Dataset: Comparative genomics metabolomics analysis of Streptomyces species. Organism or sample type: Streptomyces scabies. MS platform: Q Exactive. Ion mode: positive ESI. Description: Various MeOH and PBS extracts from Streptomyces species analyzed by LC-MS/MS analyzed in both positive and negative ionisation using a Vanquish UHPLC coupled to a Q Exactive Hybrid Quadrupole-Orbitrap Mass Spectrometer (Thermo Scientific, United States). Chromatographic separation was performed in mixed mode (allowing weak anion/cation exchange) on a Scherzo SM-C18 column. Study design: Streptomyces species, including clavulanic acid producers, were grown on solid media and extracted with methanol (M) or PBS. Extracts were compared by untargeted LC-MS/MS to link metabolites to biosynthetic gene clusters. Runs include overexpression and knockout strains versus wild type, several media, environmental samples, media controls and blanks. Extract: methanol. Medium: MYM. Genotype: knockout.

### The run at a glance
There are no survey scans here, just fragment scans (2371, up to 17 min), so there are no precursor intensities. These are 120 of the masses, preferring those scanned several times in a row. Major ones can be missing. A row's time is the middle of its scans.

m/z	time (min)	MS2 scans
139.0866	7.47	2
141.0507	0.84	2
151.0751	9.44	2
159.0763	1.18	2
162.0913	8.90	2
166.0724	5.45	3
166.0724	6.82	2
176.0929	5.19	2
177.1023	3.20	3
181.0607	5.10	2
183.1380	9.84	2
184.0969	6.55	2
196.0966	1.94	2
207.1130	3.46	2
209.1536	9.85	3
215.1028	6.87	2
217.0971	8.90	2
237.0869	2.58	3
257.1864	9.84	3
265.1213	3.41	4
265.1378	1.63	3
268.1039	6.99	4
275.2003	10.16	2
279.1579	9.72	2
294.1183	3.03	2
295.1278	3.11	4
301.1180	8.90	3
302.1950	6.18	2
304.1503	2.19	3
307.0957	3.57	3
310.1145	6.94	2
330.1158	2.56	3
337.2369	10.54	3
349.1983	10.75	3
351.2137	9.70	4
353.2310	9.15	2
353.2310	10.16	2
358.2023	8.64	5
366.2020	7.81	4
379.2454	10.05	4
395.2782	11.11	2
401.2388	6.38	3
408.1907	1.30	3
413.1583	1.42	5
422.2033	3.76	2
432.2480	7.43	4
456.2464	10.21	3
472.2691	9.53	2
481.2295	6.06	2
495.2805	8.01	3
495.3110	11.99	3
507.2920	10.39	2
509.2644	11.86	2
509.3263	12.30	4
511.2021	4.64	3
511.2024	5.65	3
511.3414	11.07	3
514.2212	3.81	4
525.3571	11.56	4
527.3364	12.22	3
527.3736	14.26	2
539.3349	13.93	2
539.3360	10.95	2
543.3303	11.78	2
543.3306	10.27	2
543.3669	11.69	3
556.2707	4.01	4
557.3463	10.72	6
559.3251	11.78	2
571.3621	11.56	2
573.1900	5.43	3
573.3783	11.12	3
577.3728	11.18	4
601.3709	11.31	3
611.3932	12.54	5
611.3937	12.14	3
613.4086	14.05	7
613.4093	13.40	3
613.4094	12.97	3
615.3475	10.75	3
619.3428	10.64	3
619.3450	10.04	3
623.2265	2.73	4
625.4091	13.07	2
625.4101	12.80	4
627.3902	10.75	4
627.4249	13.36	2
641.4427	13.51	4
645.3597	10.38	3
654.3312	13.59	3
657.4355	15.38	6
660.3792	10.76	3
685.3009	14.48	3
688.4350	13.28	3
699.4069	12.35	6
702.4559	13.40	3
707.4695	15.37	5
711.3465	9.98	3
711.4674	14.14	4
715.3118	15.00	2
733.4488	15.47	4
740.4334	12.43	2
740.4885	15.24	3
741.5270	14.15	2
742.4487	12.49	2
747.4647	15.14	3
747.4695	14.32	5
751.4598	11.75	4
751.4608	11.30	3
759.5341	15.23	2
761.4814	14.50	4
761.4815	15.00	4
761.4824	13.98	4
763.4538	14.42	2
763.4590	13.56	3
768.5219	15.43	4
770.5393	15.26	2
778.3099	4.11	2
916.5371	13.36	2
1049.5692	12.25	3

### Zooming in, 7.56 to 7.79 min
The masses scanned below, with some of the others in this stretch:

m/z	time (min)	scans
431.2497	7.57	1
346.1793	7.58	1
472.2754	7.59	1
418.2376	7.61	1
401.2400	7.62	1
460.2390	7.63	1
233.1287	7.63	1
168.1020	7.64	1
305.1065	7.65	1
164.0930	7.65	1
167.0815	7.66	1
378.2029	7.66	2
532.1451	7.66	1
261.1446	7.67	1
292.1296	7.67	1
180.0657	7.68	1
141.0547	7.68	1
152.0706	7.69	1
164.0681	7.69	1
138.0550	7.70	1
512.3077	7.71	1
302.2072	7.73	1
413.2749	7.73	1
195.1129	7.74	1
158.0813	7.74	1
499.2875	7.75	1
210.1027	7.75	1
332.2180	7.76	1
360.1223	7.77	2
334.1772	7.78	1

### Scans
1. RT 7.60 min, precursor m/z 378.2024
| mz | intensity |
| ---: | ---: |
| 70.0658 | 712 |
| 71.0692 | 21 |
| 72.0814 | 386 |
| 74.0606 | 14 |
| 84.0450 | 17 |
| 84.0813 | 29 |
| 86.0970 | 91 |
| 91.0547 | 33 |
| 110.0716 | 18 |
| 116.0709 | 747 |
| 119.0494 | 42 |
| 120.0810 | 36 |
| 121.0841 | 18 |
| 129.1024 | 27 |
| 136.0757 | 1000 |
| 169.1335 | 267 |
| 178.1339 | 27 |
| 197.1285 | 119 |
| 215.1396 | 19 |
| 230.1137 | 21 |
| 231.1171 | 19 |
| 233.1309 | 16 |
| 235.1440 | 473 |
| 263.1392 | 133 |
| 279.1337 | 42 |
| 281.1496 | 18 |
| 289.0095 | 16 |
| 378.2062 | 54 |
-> Likely formula C19H27N3O5 ([M+H]+, ion C19H28N3O5+). Class: Carboxylic acids and derivatives.
Structure candidates for C19H27N3O5 [M+H]+, most likely first: Val-Tyr-Pro, CC(C)C(N)C(=O)NC(Cc1ccc(O)cc1)C(=O)N1CCCC1C(=O)O 27%; Tyr-Val-Pro, CC(C)C(NC(=O)C(N)Cc1ccc(O)cc1)C(=O)N1CCCC1C(=O)O 20%; not listed 53%
Fragment ions: 378.2062 precursor; 279.1337 C14H19N2O4+ loss of C5H9NO; 263.1392 C14H19N2O3+; 235.1440 C13H19N2O2+; 197.1285 C10H17N2O2+; 169.1335 C9H17N2O+; 136.0757 C8H10NO+; 119.0494 C8H7O+; 116.0709 C5H10NO2+; 86.0970 C5H12N+; 72.0814 C4H10N+; 70.0658 C4H8N+

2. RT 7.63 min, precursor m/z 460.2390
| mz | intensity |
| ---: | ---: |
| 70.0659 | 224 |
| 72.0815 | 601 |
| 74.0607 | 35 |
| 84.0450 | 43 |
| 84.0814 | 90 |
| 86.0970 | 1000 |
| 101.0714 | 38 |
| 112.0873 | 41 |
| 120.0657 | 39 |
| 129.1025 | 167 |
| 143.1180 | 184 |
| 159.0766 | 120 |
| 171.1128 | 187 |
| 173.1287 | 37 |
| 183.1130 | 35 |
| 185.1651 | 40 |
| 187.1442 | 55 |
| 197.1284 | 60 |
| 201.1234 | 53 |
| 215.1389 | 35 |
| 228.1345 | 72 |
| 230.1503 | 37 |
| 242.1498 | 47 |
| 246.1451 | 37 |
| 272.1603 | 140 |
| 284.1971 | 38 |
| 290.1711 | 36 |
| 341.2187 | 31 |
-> Likely formula C19H33N5O8 ([M+H]+, ion C19H34N5O8+). A better scan would help confirm this.
Fragment ions: 272.1603 C12H22N3O4+; 242.1498 C11H20N3O3+; 228.1345 C10H18N3O3+; 201.1234 C9H17N2O3+; 197.1284 C10H17N2O2+; 187.1442 C9H19N2O2+; 185.1651 C10H21N2O+; 171.1128 C8H15N2O2+; 159.0766 C6H11N2O3+; 143.1180 C7H15N2O+; 129.1025 C6H13N2O+; 112.0873 C5H10N3+; 86.0970 C5H12N+; 84.0814 C5H10N+; 84.0450 C4H6NO+; 72.0815 C4H10N+; 70.0659 C4H8N+

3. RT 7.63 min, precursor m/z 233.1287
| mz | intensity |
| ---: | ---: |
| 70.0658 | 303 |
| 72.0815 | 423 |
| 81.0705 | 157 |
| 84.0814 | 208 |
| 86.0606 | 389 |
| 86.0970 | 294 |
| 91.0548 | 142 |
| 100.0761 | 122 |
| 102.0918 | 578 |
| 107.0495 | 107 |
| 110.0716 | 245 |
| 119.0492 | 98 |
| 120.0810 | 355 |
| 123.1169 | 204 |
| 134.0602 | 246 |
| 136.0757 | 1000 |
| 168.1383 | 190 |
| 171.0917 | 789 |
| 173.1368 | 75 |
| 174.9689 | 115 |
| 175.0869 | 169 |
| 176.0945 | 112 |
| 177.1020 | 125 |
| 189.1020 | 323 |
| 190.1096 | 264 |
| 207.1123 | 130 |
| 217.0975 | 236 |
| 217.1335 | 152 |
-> Ion formula probably C13H17N2O2+. This ion alone may not settle the call.
Fragment ions: 217.0975 C12H13N2O2+ loss of CH4; 207.1123 C11H15N2O2+ loss of C2H2; 190.1096 C11H14N2O+•; 189.1020 C11H13N2O+ loss of C2H4O; 177.1020 C10H13N2O+ loss of C3H4O; 176.0945 C10H12N2O+•; 175.0869 C10H11N2O+ loss of C3H6O; 171.0917 C11H11N2+ loss of C2H6O2; 136.0757 C8H10NO+ loss of C5H7NO; 134.0602 C8H8NO+ loss of C5H9NO; 123.1169 C9H15+; 120.0810 C8H10N+; 119.0492 C8H7O+; 107.0495 C7H7O+; 102.0918 C5H12NO+; 100.0761 C5H10NO+; 91.0548 C7H7+; 86.0970 C5H12N+; 86.0606 C4H8NO+; 84.0814 C5H10N+; 81.0705 C6H9+; 72.0815 C4H10N+; 70.0658 C4H8N+

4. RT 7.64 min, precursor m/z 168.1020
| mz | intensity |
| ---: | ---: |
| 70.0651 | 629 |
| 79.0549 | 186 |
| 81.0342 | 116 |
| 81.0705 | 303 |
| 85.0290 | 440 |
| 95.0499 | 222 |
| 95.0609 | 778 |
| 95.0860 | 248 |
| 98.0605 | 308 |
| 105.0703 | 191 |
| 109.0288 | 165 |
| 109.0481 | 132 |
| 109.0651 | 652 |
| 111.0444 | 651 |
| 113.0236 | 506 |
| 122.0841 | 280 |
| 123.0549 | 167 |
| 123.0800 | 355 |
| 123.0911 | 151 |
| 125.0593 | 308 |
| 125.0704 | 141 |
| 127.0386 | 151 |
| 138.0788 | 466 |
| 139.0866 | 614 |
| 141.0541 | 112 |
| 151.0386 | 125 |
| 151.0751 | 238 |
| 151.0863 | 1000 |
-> Likely formula C9H13NO2 ([M+H]+, ion C9H14NO2+).
Structure candidates, most likely first: Azaspirodecanedione, O=C1CC2(CCCC2)CC(=O)N1 as [M+H]+ 24%; Phenethyl formate, O=COCCc1ccccc1 as [M+NH4]+ 9%; 2,5-Dihydrophenylalanine, NC(CC1=CCC=CC1)C(=O)O as [M+H]+ 6%; not listed 61%
Fragment ions: 151.0751 C9H11O2+ loss of NH3; 125.0593 C7H9O2+ loss of C2H5N; 123.0800 C8H11O+ loss of CH3NO; 111.0444 C6H7O2+ loss of C3H7N; 109.0651 C7H9O+ loss of C2H5NO; 109.0288 C6H5O2+ loss of C3H9N; 105.0703 C8H9+ loss of CH5NO2; 98.0605 C5H8NO+ loss of C4H6O; 95.0860 C7H11+ loss of C2H3NO2; 95.0499 C6H7O+ loss of C3H7NO; 85.0290 C4H5O2+ loss of C5H9N; 81.0705 C6H9+ loss of C3H5NO2; 81.0342 C5H5O+ loss of C4H9NO; 79.0549 C6H7+ loss of C3H7NO2; 70.0651 C4H8N+ loss of C5H6O2

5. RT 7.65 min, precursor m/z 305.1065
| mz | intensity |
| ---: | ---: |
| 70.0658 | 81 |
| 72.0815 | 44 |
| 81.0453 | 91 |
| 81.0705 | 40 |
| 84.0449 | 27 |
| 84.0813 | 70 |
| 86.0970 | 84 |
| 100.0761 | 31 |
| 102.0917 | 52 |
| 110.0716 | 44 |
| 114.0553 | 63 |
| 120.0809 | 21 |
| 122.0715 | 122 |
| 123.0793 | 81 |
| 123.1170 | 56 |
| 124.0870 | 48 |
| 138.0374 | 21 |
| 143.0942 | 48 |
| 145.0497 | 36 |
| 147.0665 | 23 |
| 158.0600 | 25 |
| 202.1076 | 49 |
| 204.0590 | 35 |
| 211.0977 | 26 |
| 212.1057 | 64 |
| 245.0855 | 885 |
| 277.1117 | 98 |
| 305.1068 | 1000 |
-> Ion formula probably C14H17N4O2S+.
Fragment ions: 305.1068 precursor; 277.1117 C13H17N4OS+ loss of CO; 245.0855 C12H13N4S+ loss of C2H4O2; 124.0870 C6H10N3+; 122.0715 C6H8N3+; 114.0553 C5H8NO2+; 110.0716 C5H8N3+; 102.0917 C5H12NO+; 86.0970 C5H12N+; 84.0813 C5H10N+; 81.0705 C6H9+; 81.0453 C4H5N2+; 72.0815 C4H10N+; 70.0658 C4H8N+

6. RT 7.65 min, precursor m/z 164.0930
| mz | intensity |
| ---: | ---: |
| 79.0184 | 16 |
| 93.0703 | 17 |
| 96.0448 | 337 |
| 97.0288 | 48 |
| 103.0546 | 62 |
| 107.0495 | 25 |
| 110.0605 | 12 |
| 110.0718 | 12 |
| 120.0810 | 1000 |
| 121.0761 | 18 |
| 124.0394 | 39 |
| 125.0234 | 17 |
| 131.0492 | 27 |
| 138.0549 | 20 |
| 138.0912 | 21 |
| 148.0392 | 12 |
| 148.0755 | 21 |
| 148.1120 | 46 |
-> By mass alone: 120.0810 C8H10N+, 103.0546 C8H7+, 96.0448 C5H6NO+. Possible markers: 120.0810 (phenylalanine immonium). No confident formula. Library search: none.

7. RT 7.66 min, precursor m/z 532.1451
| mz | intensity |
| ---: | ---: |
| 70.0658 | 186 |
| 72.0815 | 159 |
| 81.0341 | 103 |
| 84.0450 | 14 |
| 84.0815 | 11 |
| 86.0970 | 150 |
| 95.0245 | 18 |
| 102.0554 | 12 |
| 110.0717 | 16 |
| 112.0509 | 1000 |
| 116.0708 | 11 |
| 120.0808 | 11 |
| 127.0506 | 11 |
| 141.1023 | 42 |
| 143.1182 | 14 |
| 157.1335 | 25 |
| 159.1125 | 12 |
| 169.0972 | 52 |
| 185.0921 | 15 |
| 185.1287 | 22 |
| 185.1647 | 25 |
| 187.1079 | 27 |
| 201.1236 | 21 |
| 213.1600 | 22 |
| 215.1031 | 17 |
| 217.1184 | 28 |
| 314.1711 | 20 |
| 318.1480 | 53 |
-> By mass alone: 169.0972 C8H13N2O2+, 112.0509 C4H6N3O+, 86.0970 C5H12N+, 81.0341 C5H5O+, 72.0815 C4H10N+, 70.0658 C4H8N+. Possible markers: 70.0658 (proline immonium). No confident formula. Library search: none.

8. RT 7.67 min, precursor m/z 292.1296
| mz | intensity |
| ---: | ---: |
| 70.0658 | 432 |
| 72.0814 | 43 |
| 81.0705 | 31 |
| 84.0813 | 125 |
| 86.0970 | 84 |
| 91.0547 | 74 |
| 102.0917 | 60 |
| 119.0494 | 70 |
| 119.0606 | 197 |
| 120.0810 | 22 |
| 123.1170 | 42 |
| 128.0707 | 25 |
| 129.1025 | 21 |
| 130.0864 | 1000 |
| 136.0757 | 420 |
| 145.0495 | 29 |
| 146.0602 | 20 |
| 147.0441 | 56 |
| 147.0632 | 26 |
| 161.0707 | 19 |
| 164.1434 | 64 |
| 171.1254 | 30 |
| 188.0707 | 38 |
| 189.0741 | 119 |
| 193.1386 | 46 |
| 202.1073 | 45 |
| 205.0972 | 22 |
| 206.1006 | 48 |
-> Ranked ion formulas (unconfirmed): C14H18N3O4+, score 0.85. Top candidate: [M+H]+ of C14H17N3O4. Under C14H18N3O4+: assigned product ions: 164.1434 C11H18N+, 147.0441 C9H7O2+, 136.0757 C8H10NO+, 130.0864 C6H12NO2+, 123.1170 C9H15+, 119.0606 C7H7N2+, 119.0494 C8H7O+, 102.0917 C5H12NO+, 91.0547 C7H7+, 86.0970 C5H12N+, 84.0813 C5H10N+, 72.0814 C4H10N+, 70.0658 C4H8N+. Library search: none.

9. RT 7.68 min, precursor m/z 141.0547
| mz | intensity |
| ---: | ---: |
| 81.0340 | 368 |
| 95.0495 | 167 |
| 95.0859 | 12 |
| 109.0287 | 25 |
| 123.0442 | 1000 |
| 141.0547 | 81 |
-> Likely formula C7H8O3 ([M+H]+, ion C7H9O3+).
Fragment ions: 141.0547 precursor; 123.0442 C7H7O2+ loss of H2O; 95.0495 C6H7O+ loss of CH2O2; 81.0340 C5H5O+ loss of C2H4O2

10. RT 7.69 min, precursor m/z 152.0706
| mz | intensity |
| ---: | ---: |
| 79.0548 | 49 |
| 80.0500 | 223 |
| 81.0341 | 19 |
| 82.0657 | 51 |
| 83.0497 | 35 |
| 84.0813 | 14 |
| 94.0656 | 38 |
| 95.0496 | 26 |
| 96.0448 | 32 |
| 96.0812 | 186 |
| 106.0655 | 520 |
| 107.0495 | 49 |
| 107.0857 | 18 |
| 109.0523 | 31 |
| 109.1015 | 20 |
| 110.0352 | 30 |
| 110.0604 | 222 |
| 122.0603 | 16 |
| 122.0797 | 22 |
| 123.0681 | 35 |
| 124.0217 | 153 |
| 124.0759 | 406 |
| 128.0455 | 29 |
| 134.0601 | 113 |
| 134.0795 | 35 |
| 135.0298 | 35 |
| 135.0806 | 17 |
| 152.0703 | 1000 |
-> The ion is C8H10NO2+.
Fragment ions: 152.0703 precursor; 134.0601 C8H8NO+ loss of H2O; 124.0759 C7H10NO+ loss of CO; 110.0604 C6H8NO+ loss of C2H2O; 107.0495 C7H7O+ loss of CH3NO; 106.0655 C7H8N+ loss of CH2O2; 96.0812 C6H10N+ loss of C2O2; 96.0448 C5H6NO+ loss of C3H4O; 95.0496 C6H7O+ loss of C2H3NO; 94.0656 C6H8N+ loss of C2H2O2; 83.0497 C5H7O+ loss of C3H3NO; 82.0657 C5H8N+ loss of C3H2O2; 80.0500 C5H6N+ loss of C3H4O2; 79.0548 C6H7+ loss of C2H3NO2

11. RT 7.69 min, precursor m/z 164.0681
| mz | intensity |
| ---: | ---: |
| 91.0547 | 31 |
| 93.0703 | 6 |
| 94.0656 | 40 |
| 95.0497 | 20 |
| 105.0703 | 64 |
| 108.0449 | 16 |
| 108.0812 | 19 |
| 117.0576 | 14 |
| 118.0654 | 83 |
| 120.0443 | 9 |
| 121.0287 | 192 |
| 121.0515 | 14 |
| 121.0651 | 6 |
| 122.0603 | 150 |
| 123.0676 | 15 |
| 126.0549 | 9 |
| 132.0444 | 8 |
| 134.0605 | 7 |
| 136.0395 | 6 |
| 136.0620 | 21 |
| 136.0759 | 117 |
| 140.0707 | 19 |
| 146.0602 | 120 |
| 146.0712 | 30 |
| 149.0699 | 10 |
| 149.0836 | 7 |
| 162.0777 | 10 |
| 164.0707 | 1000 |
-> Likely formula C9H9NO2 ([M+H]+, ion C9H10NO2+).
Fragment ions: 164.0707 precursor; 146.0602 C9H8NO+ loss of H2O; 136.0759 C8H10NO+ loss of CO; 132.0444 C8H6NO+ loss of CH4O; 126.0549 C6H8NO2+ loss of C3H2; 122.0603 C7H8NO+ loss of C2H2O; 121.0287 C7H5O2+ loss of C2H5N; 120.0443 C7H6NO+ loss of C2H4O; 118.0654 C8H8N+ loss of CH2O2; 108.0812 C7H10N+ loss of C2O2; 108.0449 C6H6NO+ loss of C3H4O; 105.0703 C8H9+ loss of CHNO2; 95.0497 C6H7O+ loss of C3H3NO; 94.0656 C6H8N+ loss of C3H2O2; 91.0547 C7H7+ loss of C2H3NO2

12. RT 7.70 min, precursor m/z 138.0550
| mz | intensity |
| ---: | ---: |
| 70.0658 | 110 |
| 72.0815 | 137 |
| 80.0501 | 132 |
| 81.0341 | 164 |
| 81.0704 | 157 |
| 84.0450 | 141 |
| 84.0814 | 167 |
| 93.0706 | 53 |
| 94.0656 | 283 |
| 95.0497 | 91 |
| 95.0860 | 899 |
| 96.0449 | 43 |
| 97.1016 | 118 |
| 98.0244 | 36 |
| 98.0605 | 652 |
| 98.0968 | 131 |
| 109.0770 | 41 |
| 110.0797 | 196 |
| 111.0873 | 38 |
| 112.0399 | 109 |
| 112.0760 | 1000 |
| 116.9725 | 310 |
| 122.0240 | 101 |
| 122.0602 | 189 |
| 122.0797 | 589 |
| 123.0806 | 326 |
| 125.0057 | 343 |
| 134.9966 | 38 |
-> The ion is C7H8NO2+. Possibly formed in the source. Some main peaks are unassigned, so the spectrum may be mixed.

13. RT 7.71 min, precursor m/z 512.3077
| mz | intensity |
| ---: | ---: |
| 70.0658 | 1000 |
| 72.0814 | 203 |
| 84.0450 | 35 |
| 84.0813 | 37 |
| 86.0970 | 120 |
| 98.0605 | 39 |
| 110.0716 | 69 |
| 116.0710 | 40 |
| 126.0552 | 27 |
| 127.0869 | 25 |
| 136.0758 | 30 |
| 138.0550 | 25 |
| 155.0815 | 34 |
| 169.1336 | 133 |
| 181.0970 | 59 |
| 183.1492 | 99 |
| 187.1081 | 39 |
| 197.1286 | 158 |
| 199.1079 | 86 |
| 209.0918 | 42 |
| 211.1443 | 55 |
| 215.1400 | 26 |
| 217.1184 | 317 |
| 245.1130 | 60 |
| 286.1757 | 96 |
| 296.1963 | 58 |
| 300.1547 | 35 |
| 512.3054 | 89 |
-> Likely formula C24H41N5O7 ([M+H]+, ion C24H42N5O7+).
Fragment ions: 512.3054 precursor; 296.1963 C15H26N3O3+; 286.1757 C13H24N3O4+; 245.1130 C10H17N2O5+; 217.1184 C9H17N2O4+; 211.1443 C11H19N2O2+; 209.0918 C10H13N2O3+; 199.1079 C9H15N2O3+; 197.1286 C10H17N2O2+; 183.1492 C10H19N2O+; 181.0970 C9H13N2O2+; 169.1336 C9H17N2O+; 116.0710 C5H10NO2+; 110.0716 C5H8N3+; 86.0970 C5H12N+; 72.0814 C4H10N+; 70.0658 C4H8N+

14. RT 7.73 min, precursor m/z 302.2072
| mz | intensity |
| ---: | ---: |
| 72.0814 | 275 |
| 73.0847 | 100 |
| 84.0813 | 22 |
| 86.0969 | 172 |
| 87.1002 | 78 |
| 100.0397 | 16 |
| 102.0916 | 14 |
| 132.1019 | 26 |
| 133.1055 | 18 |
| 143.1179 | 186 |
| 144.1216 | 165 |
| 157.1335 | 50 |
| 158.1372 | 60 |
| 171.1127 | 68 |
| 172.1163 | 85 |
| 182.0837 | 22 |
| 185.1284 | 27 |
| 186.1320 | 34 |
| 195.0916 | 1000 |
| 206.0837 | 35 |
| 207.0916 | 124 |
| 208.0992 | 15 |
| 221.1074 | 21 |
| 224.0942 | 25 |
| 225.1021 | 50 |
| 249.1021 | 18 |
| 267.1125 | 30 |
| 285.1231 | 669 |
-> Likely formula C14H27N3O4 ([M+H]+, ion C14H28N3O4+). Some main peaks are unassigned, so the spectrum may be mixed.

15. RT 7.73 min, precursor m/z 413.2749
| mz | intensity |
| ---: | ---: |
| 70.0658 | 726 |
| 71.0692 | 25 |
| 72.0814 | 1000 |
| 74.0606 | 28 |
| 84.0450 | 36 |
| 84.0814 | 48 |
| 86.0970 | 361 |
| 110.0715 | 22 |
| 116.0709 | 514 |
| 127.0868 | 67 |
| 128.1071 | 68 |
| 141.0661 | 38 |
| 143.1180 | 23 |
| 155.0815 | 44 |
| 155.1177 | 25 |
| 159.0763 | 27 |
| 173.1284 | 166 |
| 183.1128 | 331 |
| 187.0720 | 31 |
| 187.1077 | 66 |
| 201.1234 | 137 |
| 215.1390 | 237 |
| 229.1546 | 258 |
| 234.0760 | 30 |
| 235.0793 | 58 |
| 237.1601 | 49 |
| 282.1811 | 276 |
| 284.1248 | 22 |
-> Ion formula probably C20H37N4O5+. A better scan would help confirm this.
Fragment ions: 282.1811 C14H24N3O3+; 237.1601 C13H21N2O2+; 229.1546 C11H21N2O3+; 215.1390 C10H19N2O3+; 201.1234 C9H17N2O3+; 187.1077 C8H15N2O3+; 183.1128 C9H15N2O2+; 173.1284 C8H17N2O2+; 155.0815 C7H11N2O2+; 128.1071 C7H14NO+; 127.0868 C6H11N2O+; 116.0709 C5H10NO2+; 86.0970 C5H12N+; 84.0814 C5H10N+; 72.0814 C4H10N+; 70.0658 C4H8N+

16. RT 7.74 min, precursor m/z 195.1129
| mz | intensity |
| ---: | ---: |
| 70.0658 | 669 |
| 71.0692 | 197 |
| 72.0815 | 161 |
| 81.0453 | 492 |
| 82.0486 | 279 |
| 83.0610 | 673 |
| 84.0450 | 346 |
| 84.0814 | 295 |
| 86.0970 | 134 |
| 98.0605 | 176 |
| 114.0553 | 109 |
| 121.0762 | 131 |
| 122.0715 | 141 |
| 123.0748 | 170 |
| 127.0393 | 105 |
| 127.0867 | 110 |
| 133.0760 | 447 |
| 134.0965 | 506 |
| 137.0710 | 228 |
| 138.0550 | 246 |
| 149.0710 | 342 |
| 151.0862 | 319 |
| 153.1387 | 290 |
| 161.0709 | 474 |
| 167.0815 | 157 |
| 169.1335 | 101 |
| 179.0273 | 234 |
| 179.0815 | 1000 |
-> Ion formula probably C10H15N2O2+.
Fragment ions: 179.0815 C9H11N2O2+ loss of CH4; 167.0815 C8H11N2O2+ loss of C2H4; 161.0709 C9H9N2O+; 151.0862 C8H11N2O+ loss of C2H4O; 149.0710 C8H9N2O+ loss of C2H6O; 138.0550 C7H8NO2+ loss of C3H7N; 137.0710 C7H9N2O+ loss of C3H6O; 134.0965 C9H12N+ loss of CH3NO2; 133.0760 C8H9N2+ loss of C2H6O2; 127.0867 C6H11N2O+ loss of C4H4O; 121.0762 C7H9N2+ loss of C3H6O2; 114.0553 C5H8NO2+ loss of C5H7N; 98.0605 C5H8NO+ loss of C5H7NO; 86.0970 C5H12N+; 84.0814 C5H10N+; 84.0450 C4H6NO+; 83.0610 C4H7N2+; 81.0453 C4H5N2+; 72.0815 C4H10N+; 70.0658 C4H8N+

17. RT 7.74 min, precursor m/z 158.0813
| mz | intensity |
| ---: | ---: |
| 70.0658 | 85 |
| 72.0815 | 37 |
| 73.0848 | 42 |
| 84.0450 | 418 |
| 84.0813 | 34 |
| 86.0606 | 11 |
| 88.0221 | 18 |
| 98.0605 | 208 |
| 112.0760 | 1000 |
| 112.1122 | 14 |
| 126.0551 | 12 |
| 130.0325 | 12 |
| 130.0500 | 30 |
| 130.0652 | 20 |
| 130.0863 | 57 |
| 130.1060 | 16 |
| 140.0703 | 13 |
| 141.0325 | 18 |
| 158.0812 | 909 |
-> The ion is C7H12NO3+. Class: Carboxylic acids and derivatives.
Structure candidates, most likely first: 2-(ethylamino)pentanedioic acid, CCNC(CCC(=O)O)C(=O)O as [M+H-H2O]+ 10%; 1-ethyl-5-oxopyrrolidine-2-carboxylic acid, CCN1C(=O)CCC1C(=O)O as [M+H]+ 6%; not listed 84%
Fragment ions: 158.0812 precursor; 130.0863 C6H12NO2+ loss of CO; 112.0760 C6H10NO+ loss of CH2O2; 98.0605 C5H8NO+ loss of C2H4O2; 84.0450 C4H6NO+ loss of C3H6O2; 70.0658 C4H8N+ loss of C3H4O3

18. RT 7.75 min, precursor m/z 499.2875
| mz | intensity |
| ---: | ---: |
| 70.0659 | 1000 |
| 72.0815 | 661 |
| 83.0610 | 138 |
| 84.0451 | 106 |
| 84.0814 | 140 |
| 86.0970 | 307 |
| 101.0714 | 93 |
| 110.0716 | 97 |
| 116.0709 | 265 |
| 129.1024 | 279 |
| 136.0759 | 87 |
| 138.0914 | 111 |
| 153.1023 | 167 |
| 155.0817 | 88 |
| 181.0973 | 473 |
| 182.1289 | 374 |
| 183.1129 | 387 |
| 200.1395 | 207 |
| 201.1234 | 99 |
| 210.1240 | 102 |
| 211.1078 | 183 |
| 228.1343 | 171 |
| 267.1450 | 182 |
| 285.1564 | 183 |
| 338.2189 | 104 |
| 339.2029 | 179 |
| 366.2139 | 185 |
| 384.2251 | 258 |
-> Likely formula C22H38N6O7 ([M+H]+, ion C22H39N6O7+). Class: Polypeptides.
Structure candidates for C22H38N6O7 [M+H]+, most likely first: CC(C)C(NC(=O)C(N)CCC(N)=O)C(=O)NCC(=O)NC(C(=O)N1CCCC1C(=O)O)C(C)C (in silico) 12%; not listed 88%
Fragment ions: 384.2251 C17H30N5O5+; 366.2139 C17H28N5O4+; 339.2029 C16H27N4O4+; 285.1564 C12H21N4O4+; 228.1343 C10H18N3O3+; 211.1078 C10H15N2O3+; 210.1240 C10H16N3O2+; 201.1234 C9H17N2O3+; 200.1395 C9H18N3O2+; 183.1129 C9H15N2O2+; 182.1289 C9H16N3O+; 181.0973 C9H13N2O2+; 155.0817 C7H11N2O2+; 153.1023 C8H13N2O+; 138.0914 C8H12NO+; 136.0759 C8H10NO+; 129.1024 C6H13N2O+; 116.0709 C5H10NO2+; 110.0716 C5H8N3+; 101.0714 C4H9N2O+; 86.0970 C5H12N+; 84.0814 C5H10N+; 84.0451 C4H6NO+; 83.0610 C4H7N2+; 72.0815 C4H10N+; 70.0659 C4H8N+

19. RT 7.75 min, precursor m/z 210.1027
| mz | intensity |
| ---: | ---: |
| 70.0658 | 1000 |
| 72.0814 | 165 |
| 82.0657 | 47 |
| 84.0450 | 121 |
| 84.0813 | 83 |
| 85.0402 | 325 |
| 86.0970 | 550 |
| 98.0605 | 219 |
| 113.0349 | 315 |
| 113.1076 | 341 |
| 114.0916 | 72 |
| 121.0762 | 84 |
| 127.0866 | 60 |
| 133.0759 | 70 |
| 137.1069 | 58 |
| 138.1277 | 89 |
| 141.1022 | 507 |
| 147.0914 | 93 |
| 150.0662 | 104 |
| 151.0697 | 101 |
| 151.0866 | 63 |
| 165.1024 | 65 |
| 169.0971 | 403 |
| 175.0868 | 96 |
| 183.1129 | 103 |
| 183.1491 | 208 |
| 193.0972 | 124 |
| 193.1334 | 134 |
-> By mass alone: 86.0970 C5H12N+, 84.0813 C5H10N+, 72.0814 C4H10N+, 70.0658 C4H8N+. Possible markers: 86.0970 (leucine or isoleucine immonium), 70.0658 (proline immonium). No confident formula. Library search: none.

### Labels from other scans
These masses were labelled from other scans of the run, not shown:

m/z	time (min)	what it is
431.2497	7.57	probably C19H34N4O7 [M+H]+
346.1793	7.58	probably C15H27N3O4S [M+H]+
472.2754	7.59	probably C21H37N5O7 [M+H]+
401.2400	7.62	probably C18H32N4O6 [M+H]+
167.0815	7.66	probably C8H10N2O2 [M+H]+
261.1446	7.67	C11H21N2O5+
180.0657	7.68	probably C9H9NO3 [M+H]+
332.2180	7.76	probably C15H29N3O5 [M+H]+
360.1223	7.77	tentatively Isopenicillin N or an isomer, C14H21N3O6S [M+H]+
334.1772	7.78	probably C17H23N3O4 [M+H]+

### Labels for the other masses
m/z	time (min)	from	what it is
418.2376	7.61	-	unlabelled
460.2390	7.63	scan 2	probably C19H33N5O8 [M+H]+
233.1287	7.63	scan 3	tentatively C13H17N2O2+
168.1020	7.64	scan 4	probably C9H13NO2 [M+H]+
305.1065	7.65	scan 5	tentatively C14H17N4O2S+
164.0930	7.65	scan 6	unlabelled
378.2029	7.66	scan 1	probably C19H27N3O5 [M+H]+
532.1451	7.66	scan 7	unlabelled
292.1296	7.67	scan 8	unlabelled
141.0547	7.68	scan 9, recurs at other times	probably C7H8O3 [M+H]+ (perhaps background, or a peak's tail)
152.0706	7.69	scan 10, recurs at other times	C8H10NO2+ (perhaps background, or a peak's tail)
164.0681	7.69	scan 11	probably C9H9NO2 [M+H]+
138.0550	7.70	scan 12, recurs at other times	probably C7H8NO2+ (the spectrum may be mixed) (perhaps background, or a peak's tail)
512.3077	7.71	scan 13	probably C24H41N5O7 [M+H]+
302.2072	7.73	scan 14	probably C14H27N3O4 [M+H]+ (the spectrum may be mixed)
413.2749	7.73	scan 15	tentatively C20H37N4O5+
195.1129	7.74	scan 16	tentatively C10H15N2O2+
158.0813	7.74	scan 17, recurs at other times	C7H12NO3+ (perhaps background, or a peak's tail)
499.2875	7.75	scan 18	probably C22H38N6O7 [M+H]+
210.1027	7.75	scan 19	unlabelled